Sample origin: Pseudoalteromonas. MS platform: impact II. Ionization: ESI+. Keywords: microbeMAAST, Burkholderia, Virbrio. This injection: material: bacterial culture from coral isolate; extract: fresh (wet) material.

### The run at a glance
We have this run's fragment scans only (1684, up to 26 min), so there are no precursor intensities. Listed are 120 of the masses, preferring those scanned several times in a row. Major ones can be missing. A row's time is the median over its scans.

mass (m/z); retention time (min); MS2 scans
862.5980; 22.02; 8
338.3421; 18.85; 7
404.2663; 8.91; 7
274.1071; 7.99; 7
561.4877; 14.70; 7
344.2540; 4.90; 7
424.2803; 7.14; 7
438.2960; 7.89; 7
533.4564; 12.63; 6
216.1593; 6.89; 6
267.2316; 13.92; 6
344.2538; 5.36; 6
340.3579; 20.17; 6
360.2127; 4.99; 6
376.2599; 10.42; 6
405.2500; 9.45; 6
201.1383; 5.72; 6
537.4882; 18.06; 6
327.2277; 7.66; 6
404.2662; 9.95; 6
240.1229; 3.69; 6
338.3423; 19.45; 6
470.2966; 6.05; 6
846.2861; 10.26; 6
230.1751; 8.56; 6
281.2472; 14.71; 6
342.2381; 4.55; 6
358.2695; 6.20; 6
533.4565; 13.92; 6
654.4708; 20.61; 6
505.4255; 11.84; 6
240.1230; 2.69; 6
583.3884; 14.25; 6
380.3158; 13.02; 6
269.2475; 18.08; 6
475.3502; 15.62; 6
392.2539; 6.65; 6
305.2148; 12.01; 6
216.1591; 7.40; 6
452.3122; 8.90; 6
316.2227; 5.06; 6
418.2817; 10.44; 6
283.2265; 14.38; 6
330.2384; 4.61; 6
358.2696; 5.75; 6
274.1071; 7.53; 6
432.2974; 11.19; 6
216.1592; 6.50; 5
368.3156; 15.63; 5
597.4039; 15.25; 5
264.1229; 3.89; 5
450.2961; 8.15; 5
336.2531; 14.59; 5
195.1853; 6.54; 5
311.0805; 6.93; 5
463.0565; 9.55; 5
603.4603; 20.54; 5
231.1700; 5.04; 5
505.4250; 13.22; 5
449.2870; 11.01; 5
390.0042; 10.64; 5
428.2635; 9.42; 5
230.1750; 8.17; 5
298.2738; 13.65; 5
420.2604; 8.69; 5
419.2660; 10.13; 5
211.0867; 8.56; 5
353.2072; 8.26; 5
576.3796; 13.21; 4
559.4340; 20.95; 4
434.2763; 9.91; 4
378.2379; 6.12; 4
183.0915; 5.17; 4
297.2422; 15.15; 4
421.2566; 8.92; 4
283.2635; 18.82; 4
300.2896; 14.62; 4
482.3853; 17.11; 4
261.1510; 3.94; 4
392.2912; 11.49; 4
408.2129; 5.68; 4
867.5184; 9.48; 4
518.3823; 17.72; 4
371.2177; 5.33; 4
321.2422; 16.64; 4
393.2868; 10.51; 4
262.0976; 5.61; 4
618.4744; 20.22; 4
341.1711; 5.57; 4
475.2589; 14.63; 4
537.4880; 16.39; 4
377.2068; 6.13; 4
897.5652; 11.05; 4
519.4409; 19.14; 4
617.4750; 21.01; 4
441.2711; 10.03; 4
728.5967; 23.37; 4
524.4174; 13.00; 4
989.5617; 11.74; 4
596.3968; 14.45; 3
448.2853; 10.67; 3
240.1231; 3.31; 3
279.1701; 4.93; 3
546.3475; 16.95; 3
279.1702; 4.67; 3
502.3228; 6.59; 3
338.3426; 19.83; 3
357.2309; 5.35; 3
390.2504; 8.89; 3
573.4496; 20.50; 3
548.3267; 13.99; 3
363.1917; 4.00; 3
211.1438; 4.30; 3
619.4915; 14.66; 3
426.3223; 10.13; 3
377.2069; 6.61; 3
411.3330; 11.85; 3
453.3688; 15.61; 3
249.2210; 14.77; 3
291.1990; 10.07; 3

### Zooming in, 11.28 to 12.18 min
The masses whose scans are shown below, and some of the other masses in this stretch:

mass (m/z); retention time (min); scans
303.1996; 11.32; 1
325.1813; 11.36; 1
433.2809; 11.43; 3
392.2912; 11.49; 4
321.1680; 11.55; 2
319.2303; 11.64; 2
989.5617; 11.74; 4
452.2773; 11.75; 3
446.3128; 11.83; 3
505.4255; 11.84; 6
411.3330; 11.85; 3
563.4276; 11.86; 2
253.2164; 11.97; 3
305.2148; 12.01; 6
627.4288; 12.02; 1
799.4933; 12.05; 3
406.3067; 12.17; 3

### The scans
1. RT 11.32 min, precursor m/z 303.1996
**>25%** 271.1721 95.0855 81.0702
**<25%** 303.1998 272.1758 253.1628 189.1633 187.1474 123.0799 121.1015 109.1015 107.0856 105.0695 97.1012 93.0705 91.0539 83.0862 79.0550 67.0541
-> Precursor loses CH4O to 271.1721. By mass alone: 109.1015 C8H13+, 95.0855 C7H11+, 93.0705 C7H9+, 91.0539 C7H7+, 81.0702 C6H9+. Formula candidates: C16H31O3S+ 0.45.

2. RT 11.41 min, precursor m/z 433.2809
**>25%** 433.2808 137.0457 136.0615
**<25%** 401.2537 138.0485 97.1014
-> Precursor loses CH4O to 401.2537. By mass alone: 137.0457 C5H5N4O+, 136.0615 C5H6N5+, 97.1014 C7H13+. Possible markers: 136.0615 (protonated adenine).

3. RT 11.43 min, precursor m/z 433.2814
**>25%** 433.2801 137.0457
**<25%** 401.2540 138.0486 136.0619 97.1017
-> Precursor loses CH4O to 401.2540. By mass alone: 137.0457 C5H5N4O+, 136.0619 C5H6N5+. Possible markers: 136.0619 (protonated adenine).

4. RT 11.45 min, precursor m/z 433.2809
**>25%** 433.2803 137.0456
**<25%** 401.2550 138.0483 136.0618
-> Precursor loses CH4O to 401.2550. Best ion formula, uncertain: C23H37N4O4+.

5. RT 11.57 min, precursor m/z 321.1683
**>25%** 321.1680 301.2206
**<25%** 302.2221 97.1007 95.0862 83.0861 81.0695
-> By mass alone: 97.1007 C7H13+, 83.0861 C6H11+, 81.0695 C6H9+.

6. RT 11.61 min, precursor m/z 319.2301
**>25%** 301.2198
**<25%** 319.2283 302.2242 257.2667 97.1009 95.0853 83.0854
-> Precursor loses H2O to 301.2198. Likely formula C17H34O3S ([M+H]+, ion C17H35O3S+). Class: Fatty Acyls.

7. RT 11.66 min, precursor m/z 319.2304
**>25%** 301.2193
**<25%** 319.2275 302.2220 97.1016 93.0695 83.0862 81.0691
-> Precursor loses H2O to 301.2193. Likely formula C17H34O3S ([M+H]+, ion C17H35O3S+). Class: Fatty Acyls.

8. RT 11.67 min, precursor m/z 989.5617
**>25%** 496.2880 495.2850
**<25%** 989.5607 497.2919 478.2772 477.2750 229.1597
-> Best ion formula, uncertain: C58H77N4O10+.

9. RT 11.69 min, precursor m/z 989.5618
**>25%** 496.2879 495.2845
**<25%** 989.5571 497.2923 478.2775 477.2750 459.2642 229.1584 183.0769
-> Best ion formula, uncertain: C58H77N4O10+.

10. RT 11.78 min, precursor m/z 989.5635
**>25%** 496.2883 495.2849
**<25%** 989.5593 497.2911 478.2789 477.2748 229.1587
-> Best ion formula, uncertain: C58H77N4O10+.

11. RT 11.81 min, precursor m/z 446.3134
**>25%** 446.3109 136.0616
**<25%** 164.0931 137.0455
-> Best ion formula, uncertain: C24H40N5O3+.
Chance of each structure for C24H39N5O3 [M+H]+: O=C(O)CCCCCCCCCCCCCCCCCC(=O)Nc1ncnc2nc[nH]c12 (in silico): 0.14; CCCCCCCCCCCCCC(=O)Nc1ncnc2c1ncn2C1CCC(CO)O1: 0.05; not listed: 0.81

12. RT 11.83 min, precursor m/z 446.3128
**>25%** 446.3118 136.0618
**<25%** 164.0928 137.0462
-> Best ion formula, uncertain: C24H40N5O3+.
Chance of each structure for C24H39N5O3 [M+H]+: O=C(O)CCCCCCCCCCCCCCCCCC(=O)Nc1ncnc2nc[nH]c12 (in silico): 0.14; CCCCCCCCCCCCCC(=O)Nc1ncnc2c1ncn2C1CCC(CO)O1: 0.05; not listed: 0.81

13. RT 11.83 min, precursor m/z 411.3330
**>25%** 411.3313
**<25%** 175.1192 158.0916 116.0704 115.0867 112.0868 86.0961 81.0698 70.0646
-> Tentatively the lipid FA 16:1 amide of arginine (C22H42N4O3, [M+H]+).

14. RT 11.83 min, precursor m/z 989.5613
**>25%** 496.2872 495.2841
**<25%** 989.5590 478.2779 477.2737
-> Best ion formula, uncertain: C58H77N4O10+.

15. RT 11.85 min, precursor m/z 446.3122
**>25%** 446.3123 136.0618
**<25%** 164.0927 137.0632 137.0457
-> Best ion formula, uncertain: C24H40N5O3+.
Chance of each structure for C24H39N5O3 [M+H]+: O=C(O)CCCCCCCCCCCCCCCCCC(=O)Nc1ncnc2nc[nH]c12 (in silico): 0.14; CCCCCCCCCCCCCC(=O)Nc1ncnc2c1ncn2C1CCC(CO)O1: 0.05; not listed: 0.81

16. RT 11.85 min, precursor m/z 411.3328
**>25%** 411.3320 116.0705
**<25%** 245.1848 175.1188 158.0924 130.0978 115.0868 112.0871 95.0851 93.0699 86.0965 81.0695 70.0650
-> Tentatively the lipid FA 16:1 amide of arginine (C22H42N4O3, [M+H]+).

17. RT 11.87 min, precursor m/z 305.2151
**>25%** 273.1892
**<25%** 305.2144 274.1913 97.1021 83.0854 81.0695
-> Precursor loses CH4O to 273.1892. By mass alone: 83.0854 C6H11+. Formula candidates: C16H33O3S+ 0.12.

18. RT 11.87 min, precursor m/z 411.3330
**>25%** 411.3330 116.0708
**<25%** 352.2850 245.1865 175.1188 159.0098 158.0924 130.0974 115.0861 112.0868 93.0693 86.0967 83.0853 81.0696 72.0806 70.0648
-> Tentatively the lipid FA 16:1 amide of arginine (C22H42N4O3, [M+H]+).

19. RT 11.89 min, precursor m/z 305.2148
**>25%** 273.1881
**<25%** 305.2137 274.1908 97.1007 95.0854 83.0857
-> Precursor loses CH4O to 273.1881. By mass alone: 83.0857 C6H11+. Formula candidates: C16H33O3S+ 0.76. If right, neutral C16H32O3S, [M+H]+.

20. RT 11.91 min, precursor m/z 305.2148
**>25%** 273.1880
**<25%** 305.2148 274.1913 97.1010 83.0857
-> Precursor loses CH4O to 273.1880. By mass alone: 83.0857 C6H11+. Formula candidates: C16H33O3S+ 0.78. If right, neutral C16H32O3S, [M+H]+.

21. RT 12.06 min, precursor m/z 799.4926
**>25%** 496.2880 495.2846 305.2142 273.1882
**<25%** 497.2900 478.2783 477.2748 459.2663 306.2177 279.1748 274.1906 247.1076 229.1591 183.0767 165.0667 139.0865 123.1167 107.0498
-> By mass alone: 139.0865 C7H11N2O+, 107.0498 C7H7O+.

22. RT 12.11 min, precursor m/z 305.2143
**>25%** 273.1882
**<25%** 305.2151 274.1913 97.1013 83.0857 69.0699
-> Precursor loses CH4O to 273.1882. By mass alone: 97.1013 C7H13+, 83.0857 C6H11+, 69.0699 C5H9+. Formula candidates: C16H33O3S+ 0.88. If right, neutral C16H32O3S, [M+H]+.

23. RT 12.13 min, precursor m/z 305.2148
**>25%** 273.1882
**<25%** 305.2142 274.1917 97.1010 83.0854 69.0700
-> Precursor loses CH4O to 273.1882. By mass alone: 97.1010 C7H13+, 83.0854 C6H11+, 69.0700 C5H9+. Formula candidates: C16H33O3S+ 0.81. If right, neutral C16H32O3S, [M+H]+.

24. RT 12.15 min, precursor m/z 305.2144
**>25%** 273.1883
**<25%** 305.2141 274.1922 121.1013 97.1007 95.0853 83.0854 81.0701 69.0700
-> Precursor loses CH4O to 273.1883. By mass alone: 97.1007 C7H13+, 95.0853 C7H11+, 83.0854 C6H11+, 69.0700 C5H9+. Formula candidates: C16H33O3S+ 0.90. If right, neutral C16H32O3S, [M+H]+.

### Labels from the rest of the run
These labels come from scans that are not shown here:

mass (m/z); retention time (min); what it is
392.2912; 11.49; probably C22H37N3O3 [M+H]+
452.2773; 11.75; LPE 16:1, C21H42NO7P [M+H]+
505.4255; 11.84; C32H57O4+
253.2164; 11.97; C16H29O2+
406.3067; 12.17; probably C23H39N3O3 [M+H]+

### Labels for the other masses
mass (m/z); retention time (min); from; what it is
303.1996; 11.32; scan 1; unknown
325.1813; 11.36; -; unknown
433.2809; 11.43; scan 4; tentatively C23H37N4O4+
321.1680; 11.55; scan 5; unknown
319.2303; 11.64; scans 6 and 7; probably C17H34O3S [M+H]+
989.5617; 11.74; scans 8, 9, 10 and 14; tentatively C58H77N4O10+
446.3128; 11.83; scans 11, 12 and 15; tentatively C24H40N5O3+
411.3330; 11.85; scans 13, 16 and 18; tentatively FA 16:1 amide of arginine, C22H42N4O3 [M+H]+
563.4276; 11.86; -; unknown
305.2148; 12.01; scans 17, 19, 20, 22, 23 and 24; unknown
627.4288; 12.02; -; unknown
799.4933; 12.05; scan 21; unknown